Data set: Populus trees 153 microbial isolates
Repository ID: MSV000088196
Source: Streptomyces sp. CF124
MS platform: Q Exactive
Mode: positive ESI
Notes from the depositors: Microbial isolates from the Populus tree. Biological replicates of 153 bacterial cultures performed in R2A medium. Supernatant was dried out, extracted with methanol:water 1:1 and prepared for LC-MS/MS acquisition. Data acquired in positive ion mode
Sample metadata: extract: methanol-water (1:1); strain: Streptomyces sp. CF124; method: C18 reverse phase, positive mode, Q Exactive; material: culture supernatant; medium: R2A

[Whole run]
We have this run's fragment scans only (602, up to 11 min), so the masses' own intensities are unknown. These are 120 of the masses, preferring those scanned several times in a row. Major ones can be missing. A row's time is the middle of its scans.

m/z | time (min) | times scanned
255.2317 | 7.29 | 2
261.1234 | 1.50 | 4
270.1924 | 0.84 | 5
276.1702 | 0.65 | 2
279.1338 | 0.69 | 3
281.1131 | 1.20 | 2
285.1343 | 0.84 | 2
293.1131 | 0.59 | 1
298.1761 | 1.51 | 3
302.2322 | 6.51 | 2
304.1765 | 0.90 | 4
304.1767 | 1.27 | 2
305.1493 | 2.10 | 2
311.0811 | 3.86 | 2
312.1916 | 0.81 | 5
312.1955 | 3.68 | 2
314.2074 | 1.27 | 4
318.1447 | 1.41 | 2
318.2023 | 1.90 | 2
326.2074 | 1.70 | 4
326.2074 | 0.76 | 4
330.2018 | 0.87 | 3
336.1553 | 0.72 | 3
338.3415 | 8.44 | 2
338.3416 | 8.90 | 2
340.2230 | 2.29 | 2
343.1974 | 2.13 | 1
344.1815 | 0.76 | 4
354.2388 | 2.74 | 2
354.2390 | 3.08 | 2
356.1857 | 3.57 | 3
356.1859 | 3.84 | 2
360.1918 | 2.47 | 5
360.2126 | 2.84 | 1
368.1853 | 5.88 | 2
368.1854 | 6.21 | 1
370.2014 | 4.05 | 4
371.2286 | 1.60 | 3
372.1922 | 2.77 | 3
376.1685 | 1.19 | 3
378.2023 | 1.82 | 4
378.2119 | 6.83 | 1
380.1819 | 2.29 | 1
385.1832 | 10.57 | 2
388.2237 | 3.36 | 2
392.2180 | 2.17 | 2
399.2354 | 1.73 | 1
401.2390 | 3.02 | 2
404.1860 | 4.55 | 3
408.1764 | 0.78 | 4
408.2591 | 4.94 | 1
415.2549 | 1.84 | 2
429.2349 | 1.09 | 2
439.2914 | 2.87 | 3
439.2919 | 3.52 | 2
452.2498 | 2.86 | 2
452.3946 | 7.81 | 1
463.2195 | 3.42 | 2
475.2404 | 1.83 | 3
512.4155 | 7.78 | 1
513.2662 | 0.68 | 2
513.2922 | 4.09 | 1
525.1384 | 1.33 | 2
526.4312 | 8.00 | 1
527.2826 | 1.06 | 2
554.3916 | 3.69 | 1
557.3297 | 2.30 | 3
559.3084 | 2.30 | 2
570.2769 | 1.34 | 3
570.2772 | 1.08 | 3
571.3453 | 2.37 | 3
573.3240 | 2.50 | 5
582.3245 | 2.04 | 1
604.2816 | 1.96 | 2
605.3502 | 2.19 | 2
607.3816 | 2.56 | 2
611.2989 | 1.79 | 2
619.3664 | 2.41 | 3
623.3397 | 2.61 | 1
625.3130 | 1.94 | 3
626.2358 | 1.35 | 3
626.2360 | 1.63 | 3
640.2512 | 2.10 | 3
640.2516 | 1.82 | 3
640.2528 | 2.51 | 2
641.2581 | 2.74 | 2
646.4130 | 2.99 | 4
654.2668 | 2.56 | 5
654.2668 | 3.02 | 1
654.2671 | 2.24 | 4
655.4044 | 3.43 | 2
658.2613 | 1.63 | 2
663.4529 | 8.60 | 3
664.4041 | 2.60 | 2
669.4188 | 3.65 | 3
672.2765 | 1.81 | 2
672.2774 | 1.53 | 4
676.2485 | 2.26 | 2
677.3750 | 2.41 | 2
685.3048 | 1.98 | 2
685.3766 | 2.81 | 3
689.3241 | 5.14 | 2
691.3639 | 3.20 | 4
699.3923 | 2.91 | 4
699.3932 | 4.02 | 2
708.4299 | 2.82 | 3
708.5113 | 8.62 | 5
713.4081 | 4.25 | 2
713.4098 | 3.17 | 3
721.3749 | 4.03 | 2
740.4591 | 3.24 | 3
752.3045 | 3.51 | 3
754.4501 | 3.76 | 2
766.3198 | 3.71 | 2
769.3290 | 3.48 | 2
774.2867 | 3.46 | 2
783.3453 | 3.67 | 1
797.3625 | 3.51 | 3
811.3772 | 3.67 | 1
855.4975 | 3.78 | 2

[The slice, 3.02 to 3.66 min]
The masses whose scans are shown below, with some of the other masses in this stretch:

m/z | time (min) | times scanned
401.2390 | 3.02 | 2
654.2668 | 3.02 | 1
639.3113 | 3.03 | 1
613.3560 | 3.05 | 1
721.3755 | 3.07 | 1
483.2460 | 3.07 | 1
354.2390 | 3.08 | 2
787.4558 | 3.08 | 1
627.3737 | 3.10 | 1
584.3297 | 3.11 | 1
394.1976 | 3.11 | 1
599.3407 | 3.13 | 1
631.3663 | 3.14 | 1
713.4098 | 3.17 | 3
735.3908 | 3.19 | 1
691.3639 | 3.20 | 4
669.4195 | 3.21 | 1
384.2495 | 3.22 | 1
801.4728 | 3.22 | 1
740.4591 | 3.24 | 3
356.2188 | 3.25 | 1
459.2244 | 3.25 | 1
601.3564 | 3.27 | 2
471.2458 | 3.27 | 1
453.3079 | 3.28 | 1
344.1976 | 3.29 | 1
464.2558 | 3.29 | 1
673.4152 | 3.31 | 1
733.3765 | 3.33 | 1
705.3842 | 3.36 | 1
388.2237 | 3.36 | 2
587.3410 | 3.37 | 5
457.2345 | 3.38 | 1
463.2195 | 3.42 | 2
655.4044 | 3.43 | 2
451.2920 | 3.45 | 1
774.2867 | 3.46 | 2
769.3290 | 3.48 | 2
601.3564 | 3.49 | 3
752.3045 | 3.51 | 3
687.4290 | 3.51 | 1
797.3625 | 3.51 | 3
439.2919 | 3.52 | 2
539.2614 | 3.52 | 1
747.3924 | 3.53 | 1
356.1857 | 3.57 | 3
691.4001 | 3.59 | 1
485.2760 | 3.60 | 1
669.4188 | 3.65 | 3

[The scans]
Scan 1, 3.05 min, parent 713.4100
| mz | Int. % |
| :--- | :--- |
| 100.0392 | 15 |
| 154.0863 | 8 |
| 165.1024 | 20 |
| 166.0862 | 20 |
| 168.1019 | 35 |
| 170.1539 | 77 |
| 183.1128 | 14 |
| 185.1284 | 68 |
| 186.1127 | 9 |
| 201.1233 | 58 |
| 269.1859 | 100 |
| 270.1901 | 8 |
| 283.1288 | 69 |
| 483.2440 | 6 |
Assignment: Small ions: 170.1539 C10H20NO+, 165.1024 C9H13N2O+, 154.0863 C8H12NO2+, 100.0392 C4H6NO2+. No confident formula. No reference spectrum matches.

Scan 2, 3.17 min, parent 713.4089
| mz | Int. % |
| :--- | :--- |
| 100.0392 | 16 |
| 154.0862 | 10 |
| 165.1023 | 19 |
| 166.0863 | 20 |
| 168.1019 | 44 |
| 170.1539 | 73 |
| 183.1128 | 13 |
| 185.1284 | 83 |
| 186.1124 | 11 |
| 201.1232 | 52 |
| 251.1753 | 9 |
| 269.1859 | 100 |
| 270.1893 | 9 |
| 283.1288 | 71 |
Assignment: Small ions: 170.1539 C10H20NO+, 165.1023 C9H13N2O+, 154.0862 C8H12NO2+, 100.0392 C4H6NO2+. Ranked ion formulas (unconfirmed): C33H57N6O11+ 0.22. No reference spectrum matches.

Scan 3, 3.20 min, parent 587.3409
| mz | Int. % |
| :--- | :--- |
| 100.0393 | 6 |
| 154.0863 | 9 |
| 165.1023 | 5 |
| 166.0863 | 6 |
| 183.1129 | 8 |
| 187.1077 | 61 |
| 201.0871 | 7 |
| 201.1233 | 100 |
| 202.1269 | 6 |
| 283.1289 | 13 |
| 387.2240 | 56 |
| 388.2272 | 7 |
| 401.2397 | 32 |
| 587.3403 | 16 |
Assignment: [M+H]+, C26H46N6O9, O=C1CCC(=O)N(O)CCCCCNC(=O)CCC(=O)N(O)CCCCNC(=O)CCC(=O)N(O)CCCCCN1, desmethylenylnocardamine [level 2]. Compound class: Macrolactams.
Fragment ions:
587.3403 C26H47N6O9+ (precursor)
401.2397 C18H33N4O6+
387.2240 C17H31N4O6+
283.1289 C13H19N2O5+
201.1233 C9H17N2O3+
187.1077 C8H15N2O3+
183.1129 C9H15N2O2+
166.0863 C9H12NO2+
165.1023 C9H13N2O+
154.0863 C8H12NO2+
100.0393 C4H6NO2+

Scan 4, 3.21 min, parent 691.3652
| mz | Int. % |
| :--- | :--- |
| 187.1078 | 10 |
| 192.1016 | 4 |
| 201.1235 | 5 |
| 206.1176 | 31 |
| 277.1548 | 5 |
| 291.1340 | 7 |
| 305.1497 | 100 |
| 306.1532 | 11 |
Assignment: Best ion formula, uncertain: C33H51N6O10+. Confidence 0.51.
Fragment ions:
305.1497 C16H21N2O4+
291.1340 C15H19N2O4+
277.1548 C15H21N2O3+
206.1176 C12H16NO2+
201.1235 C9H17N2O3+
192.1016 C11H14NO2+
187.1078 C8H15N2O3+

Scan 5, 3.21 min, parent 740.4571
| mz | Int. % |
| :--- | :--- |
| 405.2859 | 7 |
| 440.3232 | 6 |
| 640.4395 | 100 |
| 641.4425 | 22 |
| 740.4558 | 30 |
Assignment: Best ion formula, uncertain: C35H62N7O10+. This scan alone may not settle the call. Confidence 0.66.
Fragment ions:
740.4558 C35H62N7O10+ (precursor)
640.4395 C31H58N7O7+

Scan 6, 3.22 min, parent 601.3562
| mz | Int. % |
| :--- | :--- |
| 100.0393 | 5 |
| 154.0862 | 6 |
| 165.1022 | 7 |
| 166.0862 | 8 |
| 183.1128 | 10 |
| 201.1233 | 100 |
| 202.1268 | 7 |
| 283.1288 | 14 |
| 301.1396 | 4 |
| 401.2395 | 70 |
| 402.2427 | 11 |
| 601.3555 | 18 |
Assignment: Neutral formula C27H48N6O9 ([M+H]+); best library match deferrioxamine E, SMILES O=C1CCC(=O)N(O)CCCCCNC(=O)CCC(=O)N(O)CCCCCNC(=O)CCC(=O)N(O)CCCCCN1.
Fragment ions:
601.3555 C27H49N6O9+ (precursor)
401.2395 C18H33N4O6+
283.1288 C13H19N2O5+
201.1233 C9H17N2O3+
183.1128 C9H15N2O2+
166.0862 C9H12NO2+
165.1022 C9H13N2O+
154.0862 C8H12NO2+
100.0393 C4H6NO2+

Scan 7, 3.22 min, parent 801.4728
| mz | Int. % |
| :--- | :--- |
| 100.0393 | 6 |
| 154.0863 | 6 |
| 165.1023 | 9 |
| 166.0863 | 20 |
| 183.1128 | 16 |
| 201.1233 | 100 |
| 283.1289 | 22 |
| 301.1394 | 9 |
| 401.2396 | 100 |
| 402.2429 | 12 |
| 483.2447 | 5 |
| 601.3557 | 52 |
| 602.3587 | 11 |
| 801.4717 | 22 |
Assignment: Best ion formula, uncertain: C36H65N8O12+. Confidence 0.75.
Fragment ions:
801.4717 C36H65N8O12+ (precursor)
601.3557 C27H49N6O9+
301.1394 C13H21N2O6+
283.1289 C13H19N2O5+
201.1233 C9H17N2O3+
183.1128 C9H15N2O2+
166.0863 C9H12NO2+
165.1023 C9H13N2O+
154.0863 C8H12NO2+
100.0393 C4H6NO2+

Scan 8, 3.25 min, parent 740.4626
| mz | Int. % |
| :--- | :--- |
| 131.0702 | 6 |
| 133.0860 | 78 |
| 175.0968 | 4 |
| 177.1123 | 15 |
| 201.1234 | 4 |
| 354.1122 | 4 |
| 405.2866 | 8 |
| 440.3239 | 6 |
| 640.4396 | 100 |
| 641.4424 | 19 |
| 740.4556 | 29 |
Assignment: Best ion formula, uncertain: C32H70NO17+. This scan alone may not settle the call.

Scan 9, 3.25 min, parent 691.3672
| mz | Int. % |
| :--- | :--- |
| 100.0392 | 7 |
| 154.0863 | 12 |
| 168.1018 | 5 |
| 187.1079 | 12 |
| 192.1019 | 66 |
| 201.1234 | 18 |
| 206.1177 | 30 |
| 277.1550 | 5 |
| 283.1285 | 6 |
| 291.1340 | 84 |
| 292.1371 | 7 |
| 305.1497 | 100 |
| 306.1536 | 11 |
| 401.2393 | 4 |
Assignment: Best ion formula, uncertain: C33H51N6O10+. Confidence 0.51.
Fragment ions:
291.1340 C15H19N2O4+
283.1285 C13H19N2O5+
277.1550 C15H21N2O3+
206.1177 C12H16NO2+
201.1234 C9H17N2O3+
192.1019 C11H14NO2+
187.1079 C8H15N2O3+
168.1018 C9H14NO2+
154.0863 C8H12NO2+
100.0392 C4H6NO2+

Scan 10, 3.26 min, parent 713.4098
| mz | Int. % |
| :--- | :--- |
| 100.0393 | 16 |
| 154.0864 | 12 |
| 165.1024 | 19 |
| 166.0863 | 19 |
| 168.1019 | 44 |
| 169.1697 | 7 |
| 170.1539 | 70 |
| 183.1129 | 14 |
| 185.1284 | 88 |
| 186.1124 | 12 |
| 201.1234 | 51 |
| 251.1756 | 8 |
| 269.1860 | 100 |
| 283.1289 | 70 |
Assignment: Small ions: 170.1539 C10H20NO+, 169.1697 C10H21N2+, 165.1024 C9H13N2O+, 154.0864 C8H12NO2+, 100.0393 C4H6NO2+. No confident formula. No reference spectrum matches.

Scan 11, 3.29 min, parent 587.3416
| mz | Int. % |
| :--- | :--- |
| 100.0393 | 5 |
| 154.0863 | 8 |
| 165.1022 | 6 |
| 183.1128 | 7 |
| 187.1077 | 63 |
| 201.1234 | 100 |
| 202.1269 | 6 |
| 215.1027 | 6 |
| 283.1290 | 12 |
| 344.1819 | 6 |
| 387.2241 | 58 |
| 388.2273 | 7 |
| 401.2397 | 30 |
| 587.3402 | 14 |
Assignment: desmethylenylnocardamine, C26H46N6O9, [M+H]+, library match (level 2). SMILES ON1CCCCNC(=O)CCC(=O)N(O)CCCCCNC(=O)CCC(=O)N(O)CCCCCNC(=O)CCC1=O. Class: Macrolactams.
Fragment ions:
587.3402 C26H47N6O9+ (precursor)
401.2397 C18H33N4O6+
387.2241 C17H31N4O6+
283.1290 C13H19N2O5+
201.1234 C9H17N2O3+
187.1077 C8H15N2O3+
183.1128 C9H15N2O2+
165.1022 C9H13N2O+
154.0863 C8H12NO2+
100.0393 C4H6NO2+

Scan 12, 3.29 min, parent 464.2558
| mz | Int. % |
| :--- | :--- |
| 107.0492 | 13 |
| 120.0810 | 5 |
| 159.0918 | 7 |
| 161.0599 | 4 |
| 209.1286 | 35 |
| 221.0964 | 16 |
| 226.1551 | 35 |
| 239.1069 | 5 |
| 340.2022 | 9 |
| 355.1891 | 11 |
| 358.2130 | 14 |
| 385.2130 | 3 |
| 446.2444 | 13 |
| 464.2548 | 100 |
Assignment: Neutral losses: H2O to 446.2444. Small ions: 159.0918 C10H11N2+, 120.0810 C8H10N+, 107.0492 C7H7O+. Possible markers: 159.0918 (tryptophan immonium). Ranked ion formulas (unconfirmed): C27H34N3O4+ 0.15. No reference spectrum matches.

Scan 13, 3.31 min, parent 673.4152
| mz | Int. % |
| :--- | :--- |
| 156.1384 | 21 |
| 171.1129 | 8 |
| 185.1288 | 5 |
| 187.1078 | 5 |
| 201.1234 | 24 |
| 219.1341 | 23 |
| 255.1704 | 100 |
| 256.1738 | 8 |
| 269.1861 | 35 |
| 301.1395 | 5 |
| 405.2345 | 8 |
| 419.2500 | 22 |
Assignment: Small ions: 171.1129 C8H15N2O2+, 156.1384 C9H18NO+. No confident formula. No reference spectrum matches.

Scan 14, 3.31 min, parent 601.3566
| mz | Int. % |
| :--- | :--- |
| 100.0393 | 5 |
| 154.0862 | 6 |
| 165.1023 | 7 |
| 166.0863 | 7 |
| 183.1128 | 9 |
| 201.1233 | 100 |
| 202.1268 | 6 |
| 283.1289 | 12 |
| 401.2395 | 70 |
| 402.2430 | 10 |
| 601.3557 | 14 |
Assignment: Putatively deferrioxamine E (C27H48N6O9, [M+H]+): O=C1CCC(=O)NCCCCCN(O)C(=O)CCC(=O)NCCCCCN(O)C(=O)CCC(=O)NCCCCCN1O.
Fragment ions:
601.3557 C27H49N6O9+ (precursor)
401.2395 C18H33N4O6+
283.1289 C13H19N2O5+
201.1233 C9H17N2O3+
183.1128 C9H15N2O2+
166.0863 C9H12NO2+
165.1023 C9H13N2O+
154.0862 C8H12NO2+
100.0393 C4H6NO2+

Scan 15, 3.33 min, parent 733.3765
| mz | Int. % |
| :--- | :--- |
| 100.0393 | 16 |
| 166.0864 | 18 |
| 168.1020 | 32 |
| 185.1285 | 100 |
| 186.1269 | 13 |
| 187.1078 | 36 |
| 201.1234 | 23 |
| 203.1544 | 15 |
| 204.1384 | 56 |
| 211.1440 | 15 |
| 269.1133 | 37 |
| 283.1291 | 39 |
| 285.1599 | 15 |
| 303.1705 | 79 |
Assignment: Small ions: 100.0393 C4H6NO2+. Ranked ion formulas (unconfirmed): C34H57N2O15+ 0.11. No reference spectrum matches.

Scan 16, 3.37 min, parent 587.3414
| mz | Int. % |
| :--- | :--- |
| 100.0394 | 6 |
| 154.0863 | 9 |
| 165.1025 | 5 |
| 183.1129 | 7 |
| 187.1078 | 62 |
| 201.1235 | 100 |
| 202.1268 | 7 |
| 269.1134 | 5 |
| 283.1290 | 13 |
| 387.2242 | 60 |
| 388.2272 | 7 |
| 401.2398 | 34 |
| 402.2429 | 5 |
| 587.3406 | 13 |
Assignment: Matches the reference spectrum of desmethylenylnocardamine. Formula C26H46N6O9, ion [M+H]+, structure O=C1CCC(=O)N(O)CCCCCNC(=O)CCC(=O)N(O)CCCCNC(=O)CCC(=O)N(O)CCCCCN1. (Macrolactams).
Fragment ions:
587.3406 C26H47N6O9+ (precursor)
401.2398 C18H33N4O6+
387.2242 C17H31N4O6+
283.1290 C13H19N2O5+
269.1134 C12H17N2O5+
201.1235 C9H17N2O3+
187.1078 C8H15N2O3+
183.1129 C9H15N2O2+
165.1025 C9H13N2O+
154.0863 C8H12NO2+
100.0394 C4H6NO2+

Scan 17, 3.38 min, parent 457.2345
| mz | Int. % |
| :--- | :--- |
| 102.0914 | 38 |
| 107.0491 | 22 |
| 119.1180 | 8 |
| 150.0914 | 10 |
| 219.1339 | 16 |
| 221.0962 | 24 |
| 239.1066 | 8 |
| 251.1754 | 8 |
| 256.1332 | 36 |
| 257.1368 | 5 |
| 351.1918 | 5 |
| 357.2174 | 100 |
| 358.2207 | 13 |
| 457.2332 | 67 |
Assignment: Small ions: 150.0914 C9H12NO+, 119.1180 C5H15N2O+, 107.0491 C7H7O+, 102.0914 C5H12NO+. Ranked ion formulas (unconfirmed): C25H33N2O6+ 0.24. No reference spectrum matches.

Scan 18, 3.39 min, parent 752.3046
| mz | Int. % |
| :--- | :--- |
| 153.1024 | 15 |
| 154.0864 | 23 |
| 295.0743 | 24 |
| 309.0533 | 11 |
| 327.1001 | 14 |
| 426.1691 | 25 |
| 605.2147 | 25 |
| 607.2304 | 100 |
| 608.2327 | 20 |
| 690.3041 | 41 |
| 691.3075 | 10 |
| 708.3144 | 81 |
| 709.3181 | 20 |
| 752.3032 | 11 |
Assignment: Neutral losses: CO2 to 708.3144. Small ions: 154.0864 C8H12NO2+, 153.1024 C8H13N2O+. No confident formula. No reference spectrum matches.

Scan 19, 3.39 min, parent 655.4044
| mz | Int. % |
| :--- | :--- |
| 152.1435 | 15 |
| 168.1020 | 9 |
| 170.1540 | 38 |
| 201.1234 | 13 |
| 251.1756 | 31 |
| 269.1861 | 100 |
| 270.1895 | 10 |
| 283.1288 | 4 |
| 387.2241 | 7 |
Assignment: Small ions: 170.1540 C10H20NO+, 152.1435 C10H18N+. No confident formula. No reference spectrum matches. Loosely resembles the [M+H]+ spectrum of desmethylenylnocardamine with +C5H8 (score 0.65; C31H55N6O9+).

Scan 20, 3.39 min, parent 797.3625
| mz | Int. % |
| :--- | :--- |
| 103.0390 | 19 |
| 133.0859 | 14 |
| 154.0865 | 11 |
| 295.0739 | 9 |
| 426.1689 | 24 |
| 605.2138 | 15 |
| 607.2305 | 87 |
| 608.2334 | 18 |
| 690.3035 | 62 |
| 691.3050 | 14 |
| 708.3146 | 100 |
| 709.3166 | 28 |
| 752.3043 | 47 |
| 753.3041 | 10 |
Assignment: Neutral losses: C2H7N to 752.3043. Small ions: 154.0865 C8H12NO2+, 133.0859 C6H13O3+, 103.0390 C4H7O3+. No confident formula. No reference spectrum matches.

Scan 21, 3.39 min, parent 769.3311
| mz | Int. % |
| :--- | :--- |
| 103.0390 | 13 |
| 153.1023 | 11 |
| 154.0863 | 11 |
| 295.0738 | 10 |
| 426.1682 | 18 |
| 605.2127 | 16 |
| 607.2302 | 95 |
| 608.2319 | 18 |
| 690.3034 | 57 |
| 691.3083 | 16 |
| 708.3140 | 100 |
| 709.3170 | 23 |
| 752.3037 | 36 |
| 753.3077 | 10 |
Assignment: Neutral losses: NH3 to 752.3037. Small ions: 154.0863 C8H12NO2+, 153.1023 C8H13N2O+, 103.0390 C4H7O3+. No confident formula. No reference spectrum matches.

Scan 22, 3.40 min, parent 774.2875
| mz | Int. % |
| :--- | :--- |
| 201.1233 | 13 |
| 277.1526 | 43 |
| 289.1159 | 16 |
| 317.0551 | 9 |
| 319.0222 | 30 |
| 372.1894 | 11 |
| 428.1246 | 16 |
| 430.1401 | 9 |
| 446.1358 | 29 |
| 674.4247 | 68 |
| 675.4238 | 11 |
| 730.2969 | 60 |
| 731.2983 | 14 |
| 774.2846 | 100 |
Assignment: Neutral losses: CO2 to 730.2969. No confident formula. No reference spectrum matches.

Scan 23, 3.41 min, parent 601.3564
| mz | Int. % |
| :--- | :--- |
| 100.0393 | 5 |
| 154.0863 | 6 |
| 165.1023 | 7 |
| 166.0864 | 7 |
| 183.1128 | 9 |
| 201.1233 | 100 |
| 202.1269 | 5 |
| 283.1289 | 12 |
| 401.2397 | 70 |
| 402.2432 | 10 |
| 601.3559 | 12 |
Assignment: C27H48N6O9, seen as [M+H]+. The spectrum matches deferrioxamine E, O=C1CCC(=O)N(O)CCCCCNC(=O)CCC(=O)N(O)CCCCCNC(=O)CCC(=O)N(O)CCCCCN1 (MSI level 2).
Fragment ions:
601.3559 C27H49N6O9+ (precursor)
401.2397 C18H33N4O6+
283.1289 C13H19N2O5+
201.1233 C9H17N2O3+
183.1128 C9H15N2O2+
166.0864 C9H12NO2+
165.1023 C9H13N2O+
154.0863 C8H12NO2+
100.0393 C4H6NO2+

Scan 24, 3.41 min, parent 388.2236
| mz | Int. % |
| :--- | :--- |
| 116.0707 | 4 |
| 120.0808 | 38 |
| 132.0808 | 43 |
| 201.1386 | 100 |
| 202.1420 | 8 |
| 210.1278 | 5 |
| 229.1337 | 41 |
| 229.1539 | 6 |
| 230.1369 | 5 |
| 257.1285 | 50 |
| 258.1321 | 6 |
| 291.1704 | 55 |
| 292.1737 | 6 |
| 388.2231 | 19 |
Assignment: C21H30N3O4+; most likely C21H29N3O4 as [M+H]+. No structure assigned. Confidence 0.87. Class: Carboxylic acids and derivatives.
Fragment ions:
388.2231 C21H30N3O4+ (precursor)
291.1704 C16H23N2O3+
257.1285 C15H17N2O2+
229.1539 C11H21N2O3+
229.1337 C14H17N2O+
210.1278 C15H16N+
201.1386 C13H17N2+
132.0808 C9H10N+
120.0808 C8H10N+
116.0707 C5H10NO2+

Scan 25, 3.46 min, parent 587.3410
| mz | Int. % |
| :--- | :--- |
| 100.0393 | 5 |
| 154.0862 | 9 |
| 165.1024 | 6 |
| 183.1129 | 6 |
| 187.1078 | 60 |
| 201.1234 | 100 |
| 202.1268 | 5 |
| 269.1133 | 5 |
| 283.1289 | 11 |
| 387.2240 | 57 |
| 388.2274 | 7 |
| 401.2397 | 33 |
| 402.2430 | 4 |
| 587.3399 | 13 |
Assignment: desmethylenylnocardamine, C26H46N6O9, [M+H]+, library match (level 2). SMILES O=C1CCC(=O)N(O)CCCCCNC(=O)CCC(=O)N(O)CCCCNC(=O)CCC(=O)N(O)CCCCCN1. Compound class: Phenylpropanoids and polyketides / Macrolactams.
Fragment ions:
587.3399 C26H47N6O9+ (precursor)
401.2397 C18H33N4O6+
387.2240 C17H31N4O6+
283.1289 C13H19N2O5+
269.1133 C12H17N2O5+
201.1234 C9H17N2O3+
187.1078 C8H15N2O3+
183.1129 C9H15N2O2+
165.1024 C9H13N2O+
154.0862 C8H12NO2+
100.0393 C4H6NO2+

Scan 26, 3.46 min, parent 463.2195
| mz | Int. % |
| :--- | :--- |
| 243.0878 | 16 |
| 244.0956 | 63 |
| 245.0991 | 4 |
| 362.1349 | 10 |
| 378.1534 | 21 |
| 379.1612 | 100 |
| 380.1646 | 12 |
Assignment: No confident formula. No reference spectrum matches.

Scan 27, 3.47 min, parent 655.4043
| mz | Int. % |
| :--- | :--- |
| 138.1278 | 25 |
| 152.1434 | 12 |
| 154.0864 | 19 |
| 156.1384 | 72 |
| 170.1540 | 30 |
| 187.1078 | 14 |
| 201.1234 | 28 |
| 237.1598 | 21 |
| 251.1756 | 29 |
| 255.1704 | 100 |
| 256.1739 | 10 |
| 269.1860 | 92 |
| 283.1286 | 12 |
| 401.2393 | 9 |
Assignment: Level 3: related to the [M+H]+ ion of desmethylenylnocardamine, O=C1CCC(=O)N(O)CCCCCNC(=O)CCC(=O)N(O)CCCCNC(=O)CCC(=O)N(O)CCCCCN1, with +C5H8 (+68.0626 Da). Likely C31H54N6O9, observed as [M+H]+. The scaffold is a hypothesis.
Fragment ions:
401.2393 C18H33N4O6+
283.1286 C13H19N2O5+
269.1860 C14H25N2O3+
255.1704 C13H23N2O3+
251.1756 C14H23N2O2+
237.1598 C13H21N2O2+
201.1234 C9H17N2O3+
187.1078 C8H15N2O3+
170.1540 C10H20NO+
156.1384 C9H18NO+
154.0864 C8H12NO2+
152.1434 C10H18N+
138.1278 C9H16N+

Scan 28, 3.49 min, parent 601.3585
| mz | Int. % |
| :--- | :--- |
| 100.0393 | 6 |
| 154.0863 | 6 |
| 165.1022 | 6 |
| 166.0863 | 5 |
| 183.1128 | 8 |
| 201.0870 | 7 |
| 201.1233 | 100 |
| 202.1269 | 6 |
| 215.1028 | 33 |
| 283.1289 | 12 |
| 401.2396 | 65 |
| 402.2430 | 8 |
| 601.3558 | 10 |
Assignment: [M+H]+ of C27H48N6O9, probably deferrioxamine E, O=C1CCC(O)=NCCCCCN(O)C(=O)CCC(O)=NCCCCCN(O)C(=O)CCC(O)=NCCCCCN1O. Confidence 0.75.
Fragment ions:
601.3558 C27H49N6O9+ (precursor)
401.2396 C18H33N4O6+
283.1289 C13H19N2O5+
215.1028 C9H15N2O4+
201.1233 C9H17N2O3+
201.0870 C8H13N2O4+
183.1128 C9H15N2O2+
166.0863 C9H12NO2+
165.1022 C9H13N2O+
154.0863 C8H12NO2+
100.0393 C4H6NO2+
Possible structures for C27H48N6O9 [M+H]+ (probability):
deferrioxamine E, O=C1CCC(O)=NCCCCCN(O)C(=O)CCC(O)=NCCCCCN(O)C(=O)CCC(O)=NCCCCCN1O, p=0.75
other, p=0.25

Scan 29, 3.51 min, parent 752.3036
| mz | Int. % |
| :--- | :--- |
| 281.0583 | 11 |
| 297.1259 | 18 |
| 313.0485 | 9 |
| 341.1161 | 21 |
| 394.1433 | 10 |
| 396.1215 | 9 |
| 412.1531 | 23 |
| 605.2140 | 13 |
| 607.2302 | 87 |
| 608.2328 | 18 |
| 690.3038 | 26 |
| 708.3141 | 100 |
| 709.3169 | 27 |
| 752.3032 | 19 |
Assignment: Neutral losses: CO2 to 708.3141. Ranked ion formulas (unconfirmed): C39H50N3O8S2+ 0.26. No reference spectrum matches.

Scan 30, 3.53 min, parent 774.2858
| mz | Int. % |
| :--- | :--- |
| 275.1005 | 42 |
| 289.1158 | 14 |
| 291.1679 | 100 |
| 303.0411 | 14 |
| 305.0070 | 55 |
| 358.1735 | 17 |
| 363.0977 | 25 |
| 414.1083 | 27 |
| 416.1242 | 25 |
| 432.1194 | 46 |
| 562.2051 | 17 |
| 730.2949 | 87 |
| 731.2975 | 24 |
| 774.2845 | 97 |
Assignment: Neutral losses: CO2 to 730.2949. No confident formula. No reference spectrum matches.

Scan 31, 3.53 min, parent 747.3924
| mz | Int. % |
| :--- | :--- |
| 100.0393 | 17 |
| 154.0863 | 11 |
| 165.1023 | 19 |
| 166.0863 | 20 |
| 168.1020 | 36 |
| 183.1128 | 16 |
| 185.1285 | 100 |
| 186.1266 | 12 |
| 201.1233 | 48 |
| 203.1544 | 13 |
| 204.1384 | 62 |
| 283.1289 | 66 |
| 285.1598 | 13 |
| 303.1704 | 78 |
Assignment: Small ions: 165.1023 C9H13N2O+, 154.0863 C8H12NO2+, 100.0393 C4H6NO2+. Ranked ion formulas (unconfirmed): C36H55N6O11+ 0.17. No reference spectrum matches.

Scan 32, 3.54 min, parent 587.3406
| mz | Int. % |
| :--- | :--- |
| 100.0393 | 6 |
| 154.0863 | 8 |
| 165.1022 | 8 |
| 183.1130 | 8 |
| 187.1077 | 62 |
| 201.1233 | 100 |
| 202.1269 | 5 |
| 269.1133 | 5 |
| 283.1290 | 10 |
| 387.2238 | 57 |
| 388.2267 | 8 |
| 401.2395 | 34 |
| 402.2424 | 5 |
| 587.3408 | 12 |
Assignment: [M+H]+, C26H46N6O9, O=C1CCC(=O)N(O)CCCCCNC(=O)CCC(=O)N(O)CCCCNC(=O)CCC(=O)N(O)CCCCCN1, desmethylenylnocardamine [level 2].
Fragment ions:
587.3408 C26H47N6O9+ (precursor)
401.2395 C18H33N4O6+
387.2238 C17H31N4O6+
283.1290 C13H19N2O5+
269.1133 C12H17N2O5+
201.1233 C9H17N2O3+
187.1077 C8H15N2O3+
183.1130 C9H15N2O2+
165.1022 C9H13N2O+
154.0863 C8H12NO2+
100.0393 C4H6NO2+

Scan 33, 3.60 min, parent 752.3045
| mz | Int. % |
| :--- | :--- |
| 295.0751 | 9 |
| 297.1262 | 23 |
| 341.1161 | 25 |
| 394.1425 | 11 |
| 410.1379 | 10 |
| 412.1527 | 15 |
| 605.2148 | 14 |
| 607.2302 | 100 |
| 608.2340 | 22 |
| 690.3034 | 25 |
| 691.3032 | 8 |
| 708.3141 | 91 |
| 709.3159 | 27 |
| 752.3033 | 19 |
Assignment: Neutral losses: CO2 to 708.3141. Ranked ion formulas (unconfirmed): C39H50N3O8S2+ 0.14. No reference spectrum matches.

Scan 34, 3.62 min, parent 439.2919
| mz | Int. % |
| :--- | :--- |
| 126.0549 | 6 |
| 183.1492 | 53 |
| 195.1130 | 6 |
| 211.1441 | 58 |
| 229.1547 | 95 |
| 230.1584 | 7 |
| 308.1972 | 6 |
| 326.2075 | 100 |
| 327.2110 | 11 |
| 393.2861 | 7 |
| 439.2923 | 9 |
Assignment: C22H39N4O5+; most likely C22H38N4O5 as [M+H]+. No structure assigned. Confidence 0.98. Class: Polypeptides.
Fragment ions:
439.2923 C22H39N4O5+ (precursor)
393.2861 C21H37N4O3+
326.2075 C16H28N3O4+
308.1972 C16H26N3O3+
229.1547 C11H21N2O3+
211.1441 C11H19N2O2+
195.1130 C10H15N2O2+
183.1492 C10H19N2O+
126.0549 C6H8NO2+
Possible structures for C22H38N4O5 [M+H]+ (probability):
CC(C)CC(N)C(=O)N1CCCC1C(=O)N1CCCC1C(=O)NC(CC(C)C)C(=O)O, p=0.09
CCC(C)C(N)C(=O)N1CCCC1C(=O)N1CCCC1C(=O)NC(CC(C)C)C(=O)O (in silico), p=0.07
CCC(C)C(NC(=O)C1CCCN1C(=O)C1CCCN1C(=O)C(N)CC(C)C)C(=O)O (in silico), p=0.04
CCC(C)C(N)C(=O)N1CCCC1C(=O)N1CCCC1C(=O)NC(C(=O)O)C(C)CC (in silico), p=0.04
other, p=0.76

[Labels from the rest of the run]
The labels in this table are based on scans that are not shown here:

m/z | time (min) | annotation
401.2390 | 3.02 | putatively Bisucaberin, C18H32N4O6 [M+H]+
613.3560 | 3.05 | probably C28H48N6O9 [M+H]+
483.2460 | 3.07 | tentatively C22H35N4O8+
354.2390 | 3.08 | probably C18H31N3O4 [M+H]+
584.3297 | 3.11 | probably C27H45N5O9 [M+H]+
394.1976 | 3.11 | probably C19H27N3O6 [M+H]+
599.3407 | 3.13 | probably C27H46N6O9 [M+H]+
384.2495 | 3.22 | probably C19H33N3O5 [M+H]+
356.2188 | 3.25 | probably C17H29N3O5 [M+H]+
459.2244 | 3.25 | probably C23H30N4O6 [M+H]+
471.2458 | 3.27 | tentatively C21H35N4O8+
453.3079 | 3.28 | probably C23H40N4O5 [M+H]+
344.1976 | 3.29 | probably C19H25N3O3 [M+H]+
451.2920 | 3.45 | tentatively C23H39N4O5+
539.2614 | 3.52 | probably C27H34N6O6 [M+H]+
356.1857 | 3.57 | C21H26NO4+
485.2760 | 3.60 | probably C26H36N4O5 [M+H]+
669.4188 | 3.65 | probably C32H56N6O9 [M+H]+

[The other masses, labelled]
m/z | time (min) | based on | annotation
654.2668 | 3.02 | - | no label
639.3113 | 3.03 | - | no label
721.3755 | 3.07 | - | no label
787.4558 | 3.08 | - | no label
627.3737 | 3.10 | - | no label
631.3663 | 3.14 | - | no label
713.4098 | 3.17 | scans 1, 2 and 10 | no label
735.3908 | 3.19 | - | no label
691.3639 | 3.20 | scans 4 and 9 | tentatively C33H51N6O10+
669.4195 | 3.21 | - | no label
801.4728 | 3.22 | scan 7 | tentatively C36H65N8O12+
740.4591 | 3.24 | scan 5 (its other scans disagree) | tentatively C35H62N7O10+
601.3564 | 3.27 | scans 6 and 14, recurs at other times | putatively deferrioxamine E, C27H48N6O9 [M+H]+ (perhaps background, or a peak's tail)
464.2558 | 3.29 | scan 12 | no label
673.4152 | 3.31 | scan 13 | no label
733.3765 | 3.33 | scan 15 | no label
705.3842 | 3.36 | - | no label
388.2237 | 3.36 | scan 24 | probably C21H29N3O4 [M+H]+
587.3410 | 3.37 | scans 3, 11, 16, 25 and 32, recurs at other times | putatively desmethylenylnocardamine, C26H46N6O9 [M+H]+ (perhaps background, or a peak's tail)
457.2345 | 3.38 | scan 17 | no label
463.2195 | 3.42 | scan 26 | no label
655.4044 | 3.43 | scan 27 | probably C31H54N6O9 [M+H]+
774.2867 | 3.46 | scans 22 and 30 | no label
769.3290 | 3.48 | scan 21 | no label
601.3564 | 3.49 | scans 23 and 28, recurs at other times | putatively deferrioxamine E, C27H48N6O9 [M+H]+ (perhaps background, or a peak's tail)
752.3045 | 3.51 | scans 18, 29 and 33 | no label
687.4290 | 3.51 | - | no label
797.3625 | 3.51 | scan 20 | no label
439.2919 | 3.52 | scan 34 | probably C22H38N4O5 [M+H]+
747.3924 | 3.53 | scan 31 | no label
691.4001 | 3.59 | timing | probably [M+Na]+ of the molecule that gives 669.4188 (C32H56N6O9)

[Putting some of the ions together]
- At 3.65 min, 2 masses probably come from one molecule, C32H56N6O9: 669.4188 [M+H]+ and 691.4001 [M+Na]+.